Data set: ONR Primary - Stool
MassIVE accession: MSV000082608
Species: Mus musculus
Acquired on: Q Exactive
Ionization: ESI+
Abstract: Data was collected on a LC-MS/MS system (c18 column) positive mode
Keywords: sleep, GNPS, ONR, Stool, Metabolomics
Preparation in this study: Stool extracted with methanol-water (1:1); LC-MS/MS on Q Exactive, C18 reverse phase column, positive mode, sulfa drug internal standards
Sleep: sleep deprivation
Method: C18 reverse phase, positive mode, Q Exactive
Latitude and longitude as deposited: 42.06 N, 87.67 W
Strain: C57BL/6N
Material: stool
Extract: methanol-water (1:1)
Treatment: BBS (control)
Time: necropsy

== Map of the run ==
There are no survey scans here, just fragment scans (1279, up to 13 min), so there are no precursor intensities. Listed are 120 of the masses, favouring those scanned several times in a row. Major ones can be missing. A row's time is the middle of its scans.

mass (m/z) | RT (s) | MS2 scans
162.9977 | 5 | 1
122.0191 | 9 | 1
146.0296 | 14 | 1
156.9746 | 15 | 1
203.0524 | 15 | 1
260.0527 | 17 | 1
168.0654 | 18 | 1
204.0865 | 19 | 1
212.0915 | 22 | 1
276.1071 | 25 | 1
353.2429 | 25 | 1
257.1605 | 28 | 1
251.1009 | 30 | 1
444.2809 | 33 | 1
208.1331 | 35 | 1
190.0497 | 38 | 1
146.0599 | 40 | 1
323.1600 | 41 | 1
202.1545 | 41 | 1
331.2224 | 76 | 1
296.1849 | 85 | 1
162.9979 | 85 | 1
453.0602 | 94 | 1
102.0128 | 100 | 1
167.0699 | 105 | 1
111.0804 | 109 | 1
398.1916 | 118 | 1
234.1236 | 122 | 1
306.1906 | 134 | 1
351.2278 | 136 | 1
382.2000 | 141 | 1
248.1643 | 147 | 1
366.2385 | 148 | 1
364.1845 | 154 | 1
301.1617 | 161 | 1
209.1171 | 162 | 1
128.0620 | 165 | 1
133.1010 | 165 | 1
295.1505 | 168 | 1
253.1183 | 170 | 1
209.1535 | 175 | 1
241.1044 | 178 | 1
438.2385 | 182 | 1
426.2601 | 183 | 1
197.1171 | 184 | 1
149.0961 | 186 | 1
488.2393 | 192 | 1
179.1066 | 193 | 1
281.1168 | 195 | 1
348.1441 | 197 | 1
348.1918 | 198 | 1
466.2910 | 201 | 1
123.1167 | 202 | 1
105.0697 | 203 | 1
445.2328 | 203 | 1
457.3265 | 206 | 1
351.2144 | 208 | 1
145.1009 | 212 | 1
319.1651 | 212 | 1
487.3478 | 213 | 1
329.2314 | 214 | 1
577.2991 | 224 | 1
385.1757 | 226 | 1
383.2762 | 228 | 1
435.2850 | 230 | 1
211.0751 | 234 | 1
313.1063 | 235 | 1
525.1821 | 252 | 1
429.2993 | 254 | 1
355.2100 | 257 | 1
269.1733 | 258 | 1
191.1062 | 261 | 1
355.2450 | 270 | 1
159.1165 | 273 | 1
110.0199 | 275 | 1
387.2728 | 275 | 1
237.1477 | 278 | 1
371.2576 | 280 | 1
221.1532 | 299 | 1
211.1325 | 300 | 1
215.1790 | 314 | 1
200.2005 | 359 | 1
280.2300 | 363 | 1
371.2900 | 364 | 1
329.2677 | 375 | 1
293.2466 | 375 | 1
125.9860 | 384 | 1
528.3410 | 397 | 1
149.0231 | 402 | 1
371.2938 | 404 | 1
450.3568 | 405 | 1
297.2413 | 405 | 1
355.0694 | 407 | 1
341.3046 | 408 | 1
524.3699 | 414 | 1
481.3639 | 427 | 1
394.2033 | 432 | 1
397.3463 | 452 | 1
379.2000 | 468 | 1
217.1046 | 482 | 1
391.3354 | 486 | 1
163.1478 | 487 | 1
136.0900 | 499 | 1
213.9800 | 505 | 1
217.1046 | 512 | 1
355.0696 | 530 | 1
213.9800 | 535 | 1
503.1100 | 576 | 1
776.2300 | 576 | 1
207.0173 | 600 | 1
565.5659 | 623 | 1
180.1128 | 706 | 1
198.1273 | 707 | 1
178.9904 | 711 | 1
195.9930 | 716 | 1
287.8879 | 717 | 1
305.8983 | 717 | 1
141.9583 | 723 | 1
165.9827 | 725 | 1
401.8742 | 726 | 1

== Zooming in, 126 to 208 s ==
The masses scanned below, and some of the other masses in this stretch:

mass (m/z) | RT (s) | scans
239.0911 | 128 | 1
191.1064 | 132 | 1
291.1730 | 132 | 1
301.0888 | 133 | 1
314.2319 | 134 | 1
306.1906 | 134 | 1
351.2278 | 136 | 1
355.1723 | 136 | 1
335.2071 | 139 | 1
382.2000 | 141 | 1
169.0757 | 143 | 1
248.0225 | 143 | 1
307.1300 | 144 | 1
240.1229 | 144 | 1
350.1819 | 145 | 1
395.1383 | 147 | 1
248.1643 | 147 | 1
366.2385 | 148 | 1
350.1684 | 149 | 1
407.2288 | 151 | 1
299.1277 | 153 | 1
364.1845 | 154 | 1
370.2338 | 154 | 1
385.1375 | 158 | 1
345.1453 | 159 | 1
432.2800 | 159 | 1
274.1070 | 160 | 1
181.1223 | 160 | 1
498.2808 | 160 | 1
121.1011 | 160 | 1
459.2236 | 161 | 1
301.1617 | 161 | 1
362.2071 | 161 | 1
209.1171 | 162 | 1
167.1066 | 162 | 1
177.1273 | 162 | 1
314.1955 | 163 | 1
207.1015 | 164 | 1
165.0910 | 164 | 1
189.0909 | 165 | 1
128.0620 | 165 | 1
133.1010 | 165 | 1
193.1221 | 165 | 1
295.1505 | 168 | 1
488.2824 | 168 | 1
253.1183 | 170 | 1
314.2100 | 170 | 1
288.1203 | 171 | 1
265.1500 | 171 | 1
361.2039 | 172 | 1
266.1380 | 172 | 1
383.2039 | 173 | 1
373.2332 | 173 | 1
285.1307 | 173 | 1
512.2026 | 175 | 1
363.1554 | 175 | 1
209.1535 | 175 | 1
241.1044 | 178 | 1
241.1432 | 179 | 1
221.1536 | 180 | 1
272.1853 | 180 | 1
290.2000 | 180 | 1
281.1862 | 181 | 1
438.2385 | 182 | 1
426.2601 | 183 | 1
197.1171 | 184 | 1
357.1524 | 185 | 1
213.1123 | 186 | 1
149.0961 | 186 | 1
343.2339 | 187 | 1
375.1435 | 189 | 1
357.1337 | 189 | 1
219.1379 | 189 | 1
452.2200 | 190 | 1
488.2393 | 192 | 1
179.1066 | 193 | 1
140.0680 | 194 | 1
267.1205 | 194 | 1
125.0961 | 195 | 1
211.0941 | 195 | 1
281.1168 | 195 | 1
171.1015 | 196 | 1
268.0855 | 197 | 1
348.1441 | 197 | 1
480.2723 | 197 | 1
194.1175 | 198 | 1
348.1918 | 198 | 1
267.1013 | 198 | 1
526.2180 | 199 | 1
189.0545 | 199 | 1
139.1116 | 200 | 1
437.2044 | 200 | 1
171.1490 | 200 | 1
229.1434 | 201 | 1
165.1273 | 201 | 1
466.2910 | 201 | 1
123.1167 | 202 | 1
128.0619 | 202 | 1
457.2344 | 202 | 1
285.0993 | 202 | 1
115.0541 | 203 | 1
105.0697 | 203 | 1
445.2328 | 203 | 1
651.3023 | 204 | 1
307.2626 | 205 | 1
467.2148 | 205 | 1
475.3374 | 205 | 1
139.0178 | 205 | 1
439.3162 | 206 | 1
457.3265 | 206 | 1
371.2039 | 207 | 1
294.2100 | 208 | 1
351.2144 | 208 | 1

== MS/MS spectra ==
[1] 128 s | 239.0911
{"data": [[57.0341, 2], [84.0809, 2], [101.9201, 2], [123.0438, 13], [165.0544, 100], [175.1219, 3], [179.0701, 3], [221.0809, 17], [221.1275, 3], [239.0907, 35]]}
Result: C12H15O5+; most likely C12H14O5 as [M+H]+. No structure assigned.
Annotated peaks:
  m/z 123.0438 C7H7O2+
  m/z 165.0544 C9H9O3+ (C3H6O2 lost)
  m/z 221.0809 C12H13O4+ (H2O lost)
  m/z 239.0907 C12H15O5+ precursor

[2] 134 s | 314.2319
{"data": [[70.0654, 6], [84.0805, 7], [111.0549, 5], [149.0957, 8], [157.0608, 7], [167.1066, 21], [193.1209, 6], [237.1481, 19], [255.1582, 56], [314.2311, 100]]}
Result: C17H32NO4+; most likely C17H32NO4 as [M]+. No structure assigned.
Annotated peaks:
  m/z 70.0654 C4H8N+
  m/z 84.0805 C5H10N+
  m/z 149.0957 C10H13O+
  m/z 167.1066 C10H15O2+
  m/z 237.1481 C14H21O3+
  m/z 255.1582 C14H23O4+ (C3H9N lost)
  m/z 314.2311 C17H32NO4+ precursor

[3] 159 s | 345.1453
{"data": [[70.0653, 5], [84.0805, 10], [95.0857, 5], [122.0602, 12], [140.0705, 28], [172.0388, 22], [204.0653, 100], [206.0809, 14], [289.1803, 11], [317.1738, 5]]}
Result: Low-mass fragments fit 140.0705 C7H10NO2+, 122.0602 C7H8NO+, 84.0805 C5H10N+. Tentative formulas, best first: C18H21N2O5+ 0.14.

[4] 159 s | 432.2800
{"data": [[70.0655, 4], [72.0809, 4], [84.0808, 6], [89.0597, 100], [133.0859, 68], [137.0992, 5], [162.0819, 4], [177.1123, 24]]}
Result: [M+NH4]+ of C18H38O10, probably Nonaethylene glycol, OCCOCCOCCOCCOCCOCCOCCOCCOCCO.
Annotated peaks:
  m/z 89.0597 C4H9O2+
  m/z 133.0859 C6H13O3+
  m/z 177.1123 C8H17O4+
Possible structures for C18H38O10 [M+NH4]+ (probability):
  Nonaethylene glycol, OCCOCCOCCOCCOCCOCCOCCOCCOCCO 86%
  not listed 14%

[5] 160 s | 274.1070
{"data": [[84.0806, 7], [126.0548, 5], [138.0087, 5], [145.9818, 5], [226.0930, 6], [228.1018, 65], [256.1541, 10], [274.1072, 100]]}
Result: The ion is C15H16NO4+.
Annotated peaks:
  m/z 84.0806 C5H10N+
  m/z 126.0548 C6H8NO2+
  m/z 228.1018 C14H14NO2+ (CH2O2 lost)
  m/z 274.1072 C15H16NO4+ precursor
Possible structures for C15H15NO4 [M+H]+ (probability):
  2-[(1,4-dioxonaphthalen-2-yl)amino]-3-methylbutanoic acid, CC(C)C(NC1=CC(=O)c2ccccc2C1=O)C(=O)O 8%
  Cc1cc(O)cc(=O)n1C(Cc1ccccc1)C(=O)O 4%
  not listed 88%

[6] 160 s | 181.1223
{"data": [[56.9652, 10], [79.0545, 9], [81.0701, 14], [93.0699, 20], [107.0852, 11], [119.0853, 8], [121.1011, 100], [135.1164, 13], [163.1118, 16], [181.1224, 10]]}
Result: C11H17O2+; most likely C11H16O2 as [M+H]+. No structure assigned.
Annotated peaks:
  m/z 79.0545 C6H7+
  m/z 81.0701 C6H9+
  m/z 93.0699 C7H9+ (C4H8O2 lost)
  m/z 107.0852 C8H11+ (C3H6O2 lost)
  m/z 119.0853 C9H11+ (C2H6O2 lost)
  m/z 121.1011 C9H13+ (C2H4O2 lost)
  m/z 135.1164 C10H15+ (CH2O2 lost)
  m/z 163.1118 C11H15O+ (H2O lost)
  m/z 181.1224 C11H17O2+ precursor

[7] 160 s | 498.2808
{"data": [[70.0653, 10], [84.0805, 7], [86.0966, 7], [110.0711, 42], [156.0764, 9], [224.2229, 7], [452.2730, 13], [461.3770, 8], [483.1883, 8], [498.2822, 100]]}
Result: Best ion formula, uncertain: C24H40N3O8+. This scan alone may not settle the call.
Annotated peaks:
  m/z 70.0653 C4H8N+
  m/z 84.0805 C5H10N+
  m/z 86.0966 C5H12N+
  m/z 110.0711 C5H8N3+
  m/z 156.0764 C6H10N3O2+
  m/z 452.2730 C23H38N3O6+ (CH2O2 lost)
  m/z 498.2822 C24H40N3O8+ precursor

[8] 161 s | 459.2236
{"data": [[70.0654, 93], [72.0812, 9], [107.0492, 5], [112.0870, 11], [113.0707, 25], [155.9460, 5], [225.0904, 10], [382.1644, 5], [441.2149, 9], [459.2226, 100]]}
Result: Mass differences fit H2O to 441.2149. Tentative formulas, best first: C23H31N4O6+ 0.60. If right, neutral C23H30N4O6, [M+H]+. Under C23H31N4O6+: fragments: 441.2149 C23H29N4O5+, 382.1644 C22H24NO5+, 225.0904 C15H13O2+, 113.0707 C5H9N2O+, 112.0870 C5H10N3+, 107.0492 C7H7O+, 72.0812 C4H10N+, 70.0654 C4H8N+.

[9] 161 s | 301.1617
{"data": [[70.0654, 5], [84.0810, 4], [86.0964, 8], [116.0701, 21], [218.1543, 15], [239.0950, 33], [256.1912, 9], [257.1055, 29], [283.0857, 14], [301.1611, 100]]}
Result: Low-mass fragments fit 116.0701 C5H10NO2+, 86.0964 C5H12N+, 84.0810 C5H10N+, 70.0654 C4H8N+.

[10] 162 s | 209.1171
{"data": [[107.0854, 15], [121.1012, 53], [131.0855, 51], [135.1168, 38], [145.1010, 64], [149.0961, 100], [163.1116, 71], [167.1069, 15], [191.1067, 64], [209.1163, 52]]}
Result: Tentatively 12-hydroxyjasmonic acid, O=C(O)CC1CCC(=O)C1CC=CCCO or a related isomer (C12H18O4, [M+H-H2O]+).
Annotated peaks:
  m/z 107.0854 C8H11+
  m/z 121.1012 C9H13+ (C3H4O3 lost)
  m/z 131.0855 C10H11+ (C2H6O3 lost)
  m/z 135.1168 C10H15+ (C2H2O3 lost)
  m/z 145.1010 C11H13+ (CH2O2 + H2O lost)
  m/z 149.0961 C10H13O+ (C2H4O2 lost)
  m/z 163.1116 C11H15O+ (CH2O2 lost)
  m/z 167.1069 C10H15O2+ (C2H2O lost)
  m/z 191.1067 C12H15O2+ (H2O lost)
  m/z 209.1163 C12H17O3+ precursor
Possible structures for C12H18O4 [M+H-H2O]+ (probability):
  12-hydroxyjasmonic acid, O=C(O)CC1CCC(=O)C1CC=CCCO 22%
  4'-hydroxyjasmonic acid, CC(O)C=CCC1C(=O)CCC1CC(=O)O 6%
  not listed 72%

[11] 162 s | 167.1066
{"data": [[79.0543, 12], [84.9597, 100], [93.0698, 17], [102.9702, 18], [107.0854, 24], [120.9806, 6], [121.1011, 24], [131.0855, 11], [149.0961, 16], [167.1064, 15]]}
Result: C10H15O2+; most likely C10H14O2 as [M+H]+. No structure assigned.

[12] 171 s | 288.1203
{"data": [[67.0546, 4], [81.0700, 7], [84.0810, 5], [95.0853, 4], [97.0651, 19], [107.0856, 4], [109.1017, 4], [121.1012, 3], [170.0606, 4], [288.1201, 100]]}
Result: The ion is C14H19NNaO4+. Another ion of the same compound would help confirm this.
Annotated peaks:
  m/z 67.0546 C5H7+
  m/z 81.0700 C6H9+
  m/z 84.0810 C5H10N+
  m/z 95.0853 C7H11+
  m/z 97.0651 C6H9O+
  m/z 107.0856 C8H11+
  m/z 109.1017 C8H13+
  m/z 121.1012 C9H13+
  m/z 170.0606 C11H8NO+
  m/z 288.1201 C14H19NNaO4+ precursor

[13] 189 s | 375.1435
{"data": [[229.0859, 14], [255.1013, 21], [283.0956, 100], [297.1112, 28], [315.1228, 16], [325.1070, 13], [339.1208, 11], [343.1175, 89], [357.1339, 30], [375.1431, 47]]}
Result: C20H23O7+; most likely C20H22O7 as [M+H]+. No structure assigned.
Annotated peaks:
  m/z 229.0859 C14H13O3+
  m/z 255.1013 C16H15O3+
  m/z 283.0956 C17H15O4+ (C3H8O3 lost)
  m/z 297.1112 C18H17O4+ (C2H6O3 lost)
  m/z 315.1228 C18H19O5+ (C2H4O2 lost)
  m/z 325.1070 C19H17O5+
  m/z 339.1208 C20H19O5+ (2 H2O lost)
  m/z 343.1175 C19H19O6+ (CH4O lost)
  m/z 357.1339 C20H21O6+ (H2O lost)
  m/z 375.1431 C20H23O7+ precursor
Possible structures for C20H22O7 [M+H]+ (probability):
  CCc1c(C)cc2c(c1O)C(=O)C1=C(C2=O)C(C)(C)OC1(OC)C(=O)OC 45%
  not listed 55%

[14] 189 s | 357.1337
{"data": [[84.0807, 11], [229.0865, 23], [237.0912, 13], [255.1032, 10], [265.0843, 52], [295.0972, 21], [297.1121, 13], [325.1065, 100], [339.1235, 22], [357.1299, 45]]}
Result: Appears at about the same time as scan 13, and the two masses fit one molecule, C20H22O7, as [M+H]+ there and [M+H-H2O]+ here. Going by this scan only: Mass differences fit H2O to 339.1235, C2H4O2 to 297.1121. Low-mass fragments fit 84.0807 C5H10N+.

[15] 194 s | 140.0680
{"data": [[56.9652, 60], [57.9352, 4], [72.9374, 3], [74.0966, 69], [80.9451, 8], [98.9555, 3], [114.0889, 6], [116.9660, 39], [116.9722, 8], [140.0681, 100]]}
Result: Best ion formula, uncertain: C5H11NNaO2+. The call may need more than this one scan. Much of the strong signal is not assigned to this ion.

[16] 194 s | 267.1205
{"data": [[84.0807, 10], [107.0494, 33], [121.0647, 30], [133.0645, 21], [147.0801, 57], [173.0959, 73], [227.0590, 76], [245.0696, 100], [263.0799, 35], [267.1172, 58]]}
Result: Low-mass fragments fit 84.0807 C5H10N+.

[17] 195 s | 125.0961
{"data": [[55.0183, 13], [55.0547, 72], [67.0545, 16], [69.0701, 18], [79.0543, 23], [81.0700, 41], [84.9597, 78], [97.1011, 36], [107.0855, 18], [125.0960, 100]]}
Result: C8H13O+; most likely C8H12O as [M+H]+. No structure assigned.
Annotated peaks:
  m/z 55.0183 C3H3O+ (C5H10 lost)
  m/z 55.0547 C4H7+ (C4H6O lost)
  m/z 67.0545 C5H7+ (C3H6O lost)
  m/z 69.0701 C5H9+ (C3H4O lost)
  m/z 79.0543 C6H7+ (C2H6O lost)
  m/z 81.0700 C6H9+ (C2H4O lost)
  m/z 97.1011 C7H13+ (CO lost)
  m/z 107.0855 C8H11+ (H2O lost)
  m/z 125.0960 C8H13O+ precursor

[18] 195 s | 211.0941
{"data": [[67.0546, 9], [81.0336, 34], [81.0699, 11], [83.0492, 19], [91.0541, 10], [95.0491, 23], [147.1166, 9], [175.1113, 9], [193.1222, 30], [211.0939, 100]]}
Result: Low-mass fragments fit 83.0492 C5H7O+, 81.0699 C6H9+, 67.0546 C5H7+.

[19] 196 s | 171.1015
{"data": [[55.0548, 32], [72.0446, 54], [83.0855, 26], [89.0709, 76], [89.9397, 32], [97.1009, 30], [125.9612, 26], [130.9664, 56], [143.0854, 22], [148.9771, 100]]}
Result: The ion is C9H15O3+. Much of the strong signal is not assigned to this ion.

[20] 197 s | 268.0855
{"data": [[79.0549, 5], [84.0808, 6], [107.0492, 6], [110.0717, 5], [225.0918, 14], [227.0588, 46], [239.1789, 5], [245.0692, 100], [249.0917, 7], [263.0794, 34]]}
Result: Low-mass fragments fit 107.0492 C7H7O+, 84.0808 C5H10N+.

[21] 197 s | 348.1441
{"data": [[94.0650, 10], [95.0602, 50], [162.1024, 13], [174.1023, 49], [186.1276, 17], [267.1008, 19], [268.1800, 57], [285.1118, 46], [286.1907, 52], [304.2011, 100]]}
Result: The ion is C18H22NO6+. This scan alone may not settle the call. Much of the strong signal is not assigned to this ion.

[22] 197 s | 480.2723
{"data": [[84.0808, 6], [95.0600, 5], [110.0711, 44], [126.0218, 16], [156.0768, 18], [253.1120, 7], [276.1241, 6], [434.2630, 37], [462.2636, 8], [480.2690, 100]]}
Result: Mass differences fit H2O to 462.2636. Low-mass fragments fit 110.0711 C5H8N3+, 95.0600 C5H7N2+, 84.0808 C5H10N+.

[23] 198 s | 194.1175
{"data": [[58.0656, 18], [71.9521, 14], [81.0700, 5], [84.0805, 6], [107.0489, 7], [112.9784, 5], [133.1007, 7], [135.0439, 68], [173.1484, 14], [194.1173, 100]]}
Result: C11H16NO2+; most likely C11H16NO2 as [M]+. No structure assigned.
Annotated peaks:
  m/z 58.0656 C3H8N+
  m/z 81.0700 C6H9+
  m/z 84.0805 C5H10N+
  m/z 107.0489 C7H7O+ (C4H9NO lost)
  m/z 133.1007 C10H13+ (CH3NO2 lost)
  m/z 135.0439 C8H7O2+ (C3H9N lost)
  m/z 194.1173 C11H16NO2+ precursor
Possible structures for C11H16NO2 [M]+ (probability):
  (4-carboxyphenyl)methyl-trimethylazanium, C[N+](C)(C)Cc1ccc(C(=O)O)cc1 48%
  (3-carboxyphenyl)methyl-trimethylazanium, C[N+](C)(C)Cc1cccc(C(=O)O)c1 3%
  not listed 49%

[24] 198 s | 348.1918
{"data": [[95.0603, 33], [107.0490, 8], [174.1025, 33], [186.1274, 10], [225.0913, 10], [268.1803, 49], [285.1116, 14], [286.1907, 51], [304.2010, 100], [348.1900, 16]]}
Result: Mass differences fit CO2 to 304.2010. Tentative formulas, best first: C18H26N3O4+ 0.67. If right, neutral C18H25N3O4, [M+H]+. Under C18H26N3O4+: fragment formulas: 304.2010 C17H26N3O2+, 286.1907 C17H24N3O+, 268.1803 C17H22N3+, 225.0913 C15H13O2+, 186.1274 C13H16N+, 174.1025 C10H12N3+, 107.0490 C7H7O+, 95.0603 C5H7N2+.

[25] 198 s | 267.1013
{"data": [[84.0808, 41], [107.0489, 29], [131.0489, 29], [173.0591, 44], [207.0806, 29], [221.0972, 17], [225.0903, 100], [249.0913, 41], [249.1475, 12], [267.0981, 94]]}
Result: Mass differences fit H2O to 249.0913, C2H2O to 225.0903, CH2O2 to 221.0972, C2H4O2 to 207.0806. Low-mass fragments fit 84.0808 C5H10N+.

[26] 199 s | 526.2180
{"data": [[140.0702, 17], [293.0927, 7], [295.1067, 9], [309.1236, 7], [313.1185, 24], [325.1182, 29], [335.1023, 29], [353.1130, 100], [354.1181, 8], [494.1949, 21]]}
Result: Best ion formula, uncertain: C27H32N3O8+.
Annotated peaks:
  m/z 140.0702 C7H10NO2+
  m/z 293.0927 C17H13N2O3+
  m/z 295.1067 C17H15N2O3+
  m/z 309.1236 C18H17N2O3+
  m/z 313.1185 C17H17N2O4+
  m/z 325.1182 C18H17N2O4+
  m/z 335.1023 C19H15N2O4+
  m/z 353.1130 C19H17N2O5+

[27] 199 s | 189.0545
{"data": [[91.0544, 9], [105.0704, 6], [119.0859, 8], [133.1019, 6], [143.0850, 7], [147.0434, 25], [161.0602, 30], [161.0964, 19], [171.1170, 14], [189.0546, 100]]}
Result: The ion is C11H9O3+.

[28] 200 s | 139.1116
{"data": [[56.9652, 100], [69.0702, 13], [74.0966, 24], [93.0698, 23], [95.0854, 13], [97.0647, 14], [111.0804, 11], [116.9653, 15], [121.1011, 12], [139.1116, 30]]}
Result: The ion is C9H15O+.

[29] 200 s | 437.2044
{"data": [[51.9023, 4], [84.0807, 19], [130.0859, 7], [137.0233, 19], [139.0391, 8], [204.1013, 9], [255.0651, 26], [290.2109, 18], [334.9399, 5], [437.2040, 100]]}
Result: C23H30N2NaO5+; most likely C23H30N2O5 as [M+Na]+. No structure assigned. Class: Phenols. Another ion of the same compound would help confirm this.
Annotated peaks:
  m/z 84.0807 C5H10N+
  m/z 130.0859 C6H12NO2+
  m/z 137.0233 C7H5O3+
  m/z 139.0391 C7H7O3+
  m/z 204.1013 C12H14NO2+
  m/z 255.0651 C15H11O4+
  m/z 290.2109 C18H28NO2+
  m/z 437.2040 C23H30N2NaO5+ precursor

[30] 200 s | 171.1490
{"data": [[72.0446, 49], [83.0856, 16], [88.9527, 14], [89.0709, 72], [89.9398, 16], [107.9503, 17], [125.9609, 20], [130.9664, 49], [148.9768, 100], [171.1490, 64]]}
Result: Best ion formula, uncertain: C9H19N2O+.

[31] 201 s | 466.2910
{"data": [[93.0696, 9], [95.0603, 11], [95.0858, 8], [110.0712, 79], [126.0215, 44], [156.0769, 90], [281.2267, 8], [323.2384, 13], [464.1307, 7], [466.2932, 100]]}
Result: C24H40N3O6+; most likely C24H39N3O6 as [M+H]+. No structure assigned. Class: Carboxylic acids and derivatives. This scan alone may not settle the call.
Annotated peaks:
  m/z 93.0696 C7H9+
  m/z 95.0603 C5H7N2+
  m/z 95.0858 C7H11+
  m/z 110.0712 C5H8N3+
  m/z 156.0769 C6H10N3O2+
  m/z 281.2267 C21H29+
  m/z 466.2932 C24H40N3O6+ precursor

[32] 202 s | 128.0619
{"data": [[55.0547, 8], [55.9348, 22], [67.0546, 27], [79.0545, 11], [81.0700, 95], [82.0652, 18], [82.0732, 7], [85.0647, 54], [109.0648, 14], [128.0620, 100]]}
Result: Low-mass fragments fit 79.0545 C6H7+, 67.0546 C5H7+.

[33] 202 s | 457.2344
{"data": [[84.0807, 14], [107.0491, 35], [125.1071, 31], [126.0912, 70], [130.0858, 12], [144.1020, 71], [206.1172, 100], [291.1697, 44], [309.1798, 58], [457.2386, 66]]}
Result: Low-mass fragments fit 144.1020 C7H14NO2+, 126.0912 C7H12NO+, 125.1071 C7H13N2+, 107.0491 C7H7O+, 84.0807 C5H10N+. Tentative formulas, best first: C25H33N2O6+ 0.09.

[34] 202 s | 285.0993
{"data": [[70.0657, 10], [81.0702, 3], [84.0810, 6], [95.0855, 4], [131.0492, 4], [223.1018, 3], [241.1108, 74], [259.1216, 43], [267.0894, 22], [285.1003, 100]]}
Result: Mass differences fit H2O to 267.0894, CO2 to 241.1108. Low-mass fragments fit 95.0855 C7H11+, 84.0810 C5H10N+, 70.0657 C4H8N+.

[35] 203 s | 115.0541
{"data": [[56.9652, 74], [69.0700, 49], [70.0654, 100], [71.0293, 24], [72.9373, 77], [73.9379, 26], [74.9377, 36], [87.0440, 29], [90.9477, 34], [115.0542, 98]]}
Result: No confident match or formula.

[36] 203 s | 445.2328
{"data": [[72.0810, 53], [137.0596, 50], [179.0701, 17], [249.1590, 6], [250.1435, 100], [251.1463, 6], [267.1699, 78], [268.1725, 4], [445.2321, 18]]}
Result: Tentatively JBIR-94, COc1cc(CCC(=O)NCCCCNC(=O)CCc2ccc(O)c(OC)c2)ccc1O (C24H32N2O6, [M+H]+). Class: Phenols.
Annotated peaks:
  m/z 72.0810 C4H10N+
  m/z 137.0596 C8H9O2+
  m/z 179.0701 C10H11O3+
  m/z 249.1590 C14H21N2O2+
  m/z 250.1435 C14H20NO3+
  m/z 267.1699 C14H23N2O3+
  m/z 445.2321 C24H33N2O6+ precursor
Possible structures for C24H32N2O6 [M+H]+ (probability):
  JBIR-94, COc1cc(CCC(=O)NCCCCNC(=O)CCc2ccc(O)c(OC)c2)ccc1O 70%
  not listed 30%

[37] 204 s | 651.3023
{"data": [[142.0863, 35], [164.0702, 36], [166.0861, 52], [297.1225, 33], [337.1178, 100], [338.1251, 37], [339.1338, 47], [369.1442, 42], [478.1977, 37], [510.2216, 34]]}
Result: C34H43N4O9+; most likely C34H42N4O9 as [M+H]+. No structure assigned.
Annotated peaks:
  m/z 142.0863 C7H12NO2+
  m/z 164.0702 C9H10NO2+
  m/z 166.0861 C9H12NO2+
  m/z 297.1225 C17H17N2O3+
  m/z 337.1178 C19H17N2O4+
  m/z 338.1251 C19H18N2O4+•
  m/z 339.1338 C19H19N2O4+
  m/z 369.1442 C20H21N2O5+
  m/z 478.1977 C26H28N3O6+
  m/z 510.2216 C27H32N3O7+

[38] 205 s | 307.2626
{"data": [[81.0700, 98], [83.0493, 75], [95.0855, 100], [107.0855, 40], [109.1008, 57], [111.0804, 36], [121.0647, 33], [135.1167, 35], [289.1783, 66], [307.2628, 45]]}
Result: C20H35O2+; most likely C20H34O2 as [M+H]+. No structure assigned.
Annotated peaks:
  m/z 81.0700 C6H9+
  m/z 83.0493 C5H7O+
  m/z 95.0855 C7H11+
  m/z 107.0855 C8H11+
  m/z 109.1008 C8H13+
  m/z 111.0804 C7H11O+
  m/z 121.0647 C8H9O+
  m/z 135.1167 C10H15+
  m/z 307.2628 C20H35O2+ precursor

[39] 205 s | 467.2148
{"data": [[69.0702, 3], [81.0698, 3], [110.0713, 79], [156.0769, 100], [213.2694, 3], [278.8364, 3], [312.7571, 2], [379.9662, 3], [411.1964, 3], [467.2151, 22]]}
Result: Comes out with scan 36, and together they fit one molecule, C24H32N2O6, as [M+H]+ there and [M+Na]+ here. The ion is then C24H32N2NaO6+.

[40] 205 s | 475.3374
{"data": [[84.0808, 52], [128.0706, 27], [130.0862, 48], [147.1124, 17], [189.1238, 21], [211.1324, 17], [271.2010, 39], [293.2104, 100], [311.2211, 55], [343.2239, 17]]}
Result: Best ion formula, uncertain: C24H47N2O7+.
Annotated peaks:
  m/z 84.0808 C5H10N+
  m/z 128.0706 C6H10NO2+
  m/z 130.0862 C6H12NO2+
  m/z 147.1124 C6H15N2O2+
  m/z 189.1238 C8H17N2O3+
  m/z 211.1324 C12H19O3+
  m/z 271.2010 C14H27N2O3+
  m/z 311.2211 C18H31O4+
  m/z 343.2239 C17H31N2O5+

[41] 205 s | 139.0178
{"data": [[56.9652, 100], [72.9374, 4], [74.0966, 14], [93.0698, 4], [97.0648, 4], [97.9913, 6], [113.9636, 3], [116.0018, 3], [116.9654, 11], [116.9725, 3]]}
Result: Likely inorganic or metal-containing ion.

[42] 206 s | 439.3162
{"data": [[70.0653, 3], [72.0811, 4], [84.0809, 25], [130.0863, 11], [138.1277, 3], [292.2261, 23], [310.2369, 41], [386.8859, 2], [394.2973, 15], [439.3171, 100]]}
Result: Best ion formula, uncertain: C24H43N2O5+. This scan alone may not settle the call.
Annotated peaks:
  m/z 70.0653 C4H8N+
  m/z 72.0811 C4H10N+
  m/z 84.0809 C5H10N+
  m/z 130.0863 C6H12NO2+
  m/z 138.1277 C9H16N+
  m/z 292.2261 C18H30NO2+
  m/z 310.2369 C18H32NO3+
  m/z 439.3171 C24H43N2O5+ precursor

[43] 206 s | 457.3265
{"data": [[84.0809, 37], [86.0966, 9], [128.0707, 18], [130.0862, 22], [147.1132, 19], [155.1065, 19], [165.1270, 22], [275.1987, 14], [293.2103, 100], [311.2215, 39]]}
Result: Best ion formula, uncertain: C24H45N2O6+. This scan alone may not settle the call.
Annotated peaks:
  m/z 84.0809 C5H10N+
  m/z 86.0966 C5H12N+
  m/z 128.0707 C6H10NO2+
  m/z 130.0862 C6H12NO2+
  m/z 147.1132 C6H15N2O2+
  m/z 155.1065 C9H15O2+
  m/z 165.1270 C11H17O+
  m/z 293.2103 C18H29O3+
  m/z 311.2215 C18H31O4+

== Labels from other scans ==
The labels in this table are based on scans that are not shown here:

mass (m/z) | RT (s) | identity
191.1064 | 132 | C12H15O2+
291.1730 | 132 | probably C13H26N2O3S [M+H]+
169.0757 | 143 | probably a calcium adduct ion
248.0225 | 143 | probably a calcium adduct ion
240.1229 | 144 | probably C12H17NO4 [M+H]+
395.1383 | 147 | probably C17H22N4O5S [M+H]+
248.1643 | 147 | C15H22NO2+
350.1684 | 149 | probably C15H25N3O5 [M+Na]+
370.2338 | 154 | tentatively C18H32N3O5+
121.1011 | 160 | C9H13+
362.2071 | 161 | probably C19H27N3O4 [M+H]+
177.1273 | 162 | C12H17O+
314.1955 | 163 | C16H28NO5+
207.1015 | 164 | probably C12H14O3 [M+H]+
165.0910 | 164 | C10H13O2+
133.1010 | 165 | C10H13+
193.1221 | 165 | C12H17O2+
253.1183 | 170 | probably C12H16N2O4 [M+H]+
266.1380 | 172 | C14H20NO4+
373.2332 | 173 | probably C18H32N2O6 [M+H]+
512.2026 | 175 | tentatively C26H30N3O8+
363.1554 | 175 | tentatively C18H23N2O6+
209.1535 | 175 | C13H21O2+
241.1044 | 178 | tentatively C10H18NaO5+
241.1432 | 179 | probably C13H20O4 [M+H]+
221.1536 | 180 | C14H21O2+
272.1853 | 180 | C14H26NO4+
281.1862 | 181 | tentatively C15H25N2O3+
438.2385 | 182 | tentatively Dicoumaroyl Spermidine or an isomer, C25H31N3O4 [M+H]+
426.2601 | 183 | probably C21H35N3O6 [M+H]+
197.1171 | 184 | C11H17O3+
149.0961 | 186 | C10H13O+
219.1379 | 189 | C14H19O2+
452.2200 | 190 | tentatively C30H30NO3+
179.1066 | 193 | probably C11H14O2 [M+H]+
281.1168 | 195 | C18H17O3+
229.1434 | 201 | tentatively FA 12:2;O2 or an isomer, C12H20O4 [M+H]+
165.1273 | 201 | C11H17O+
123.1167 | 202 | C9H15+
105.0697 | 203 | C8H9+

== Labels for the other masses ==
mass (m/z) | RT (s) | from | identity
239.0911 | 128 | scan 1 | probably C12H14O5 [M+H]+
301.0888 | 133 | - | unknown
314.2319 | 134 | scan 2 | probably C17H32NO4 [M]+
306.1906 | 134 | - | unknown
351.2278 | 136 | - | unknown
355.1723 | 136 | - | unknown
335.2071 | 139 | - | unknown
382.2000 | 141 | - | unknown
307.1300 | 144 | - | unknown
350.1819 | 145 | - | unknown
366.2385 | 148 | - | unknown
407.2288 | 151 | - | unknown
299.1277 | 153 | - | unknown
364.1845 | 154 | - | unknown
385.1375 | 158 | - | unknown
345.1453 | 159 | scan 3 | unknown
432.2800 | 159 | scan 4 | likely Nonaethylene glycol, C18H38O10 [M+NH4]+, usually a lab contaminant
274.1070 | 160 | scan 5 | C15H16NO4+
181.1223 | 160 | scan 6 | probably C11H16O2 [M+H]+
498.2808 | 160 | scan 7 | tentatively C24H40N3O8+
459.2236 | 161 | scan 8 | unknown
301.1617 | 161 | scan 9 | unknown
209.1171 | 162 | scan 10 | tentatively 12-hydroxyjasmonic acid or an isomer, C12H18O4 [M+H-H2O]+
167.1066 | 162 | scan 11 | probably C10H14O2 [M+H]+
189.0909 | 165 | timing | probably [M+H-H2O]+ of the molecule that gives 207.1015 (C12H14O3)
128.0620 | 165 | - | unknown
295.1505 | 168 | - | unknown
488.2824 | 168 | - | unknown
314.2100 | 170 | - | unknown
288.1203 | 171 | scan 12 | probably C14H19NNaO4+
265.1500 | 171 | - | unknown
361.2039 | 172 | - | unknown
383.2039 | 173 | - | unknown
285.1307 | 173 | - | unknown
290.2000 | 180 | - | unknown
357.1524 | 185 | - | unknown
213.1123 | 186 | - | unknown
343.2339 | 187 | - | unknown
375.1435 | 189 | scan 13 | probably C20H22O7 [M+H]+
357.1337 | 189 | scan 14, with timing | probably [M+H-H2O]+ of the molecule that gives 375.1435 (C20H22O7)
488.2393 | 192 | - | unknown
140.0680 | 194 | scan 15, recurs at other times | tentatively C5H11NNaO2+ (the spectrum may be mixed) (perhaps background, or a peak's tail)
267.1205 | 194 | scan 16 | unknown
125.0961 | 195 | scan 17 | probably C8H12O [M+H]+
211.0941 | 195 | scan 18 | unknown
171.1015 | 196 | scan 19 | probably C9H15O3+ (the spectrum may be mixed)
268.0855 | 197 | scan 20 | unknown
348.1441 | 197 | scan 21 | probably C18H22NO6+ (the spectrum may be mixed)
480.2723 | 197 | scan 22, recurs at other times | unknown (perhaps background, or a peak's tail)
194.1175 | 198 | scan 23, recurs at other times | probably C11H16NO2 [M]+ (perhaps background, or a peak's tail)
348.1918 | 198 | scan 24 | unknown
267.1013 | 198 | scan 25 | unknown
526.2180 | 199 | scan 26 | tentatively C27H32N3O8+
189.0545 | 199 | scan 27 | probably C11H9O3+
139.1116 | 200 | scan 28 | probably C9H15O+
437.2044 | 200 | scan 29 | probably C23H30N2O5 [M+Na]+
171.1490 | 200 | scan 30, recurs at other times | tentatively C9H19N2O+ (perhaps background, or a peak's tail)
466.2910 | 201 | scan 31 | probably C24H39N3O6 [M+H]+
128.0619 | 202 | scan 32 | unknown
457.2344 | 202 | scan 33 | unknown
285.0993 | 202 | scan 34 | unknown
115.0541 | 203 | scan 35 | unknown
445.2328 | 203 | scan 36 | tentatively JBIR-94, C24H32N2O6 [M+H]+
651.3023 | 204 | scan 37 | probably C34H42N4O9 [M+H]+
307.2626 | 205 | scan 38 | probably C20H34O2 [M+H]+
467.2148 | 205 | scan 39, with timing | probably [M+Na]+ of the molecule that gives 445.2328 (tentatively JBIR-94)
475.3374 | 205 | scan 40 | tentatively C24H47N2O7+
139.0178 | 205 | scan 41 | probably an inorganic or metal-containing ion
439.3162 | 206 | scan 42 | tentatively C24H43N2O5+
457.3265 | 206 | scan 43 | tentatively C24H45N2O6+
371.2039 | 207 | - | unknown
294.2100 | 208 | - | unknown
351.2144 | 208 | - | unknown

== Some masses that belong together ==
- At 164 s, 2 masses probably come from one molecule, C12H14O3: 207.1015 [M+H]+ and 189.0909 [M+H-H2O]+.
- At 189 s, 2 masses probably come from one molecule, C20H22O7: 375.1435 [M+H]+ and 357.1337 [M+H-H2O]+.
- At 203 s, 2 masses probably come from one molecule, tentatively JBIR-94 (C24H32N2O6): 445.2328 [M+H]+ and 467.2148 [M+Na]+.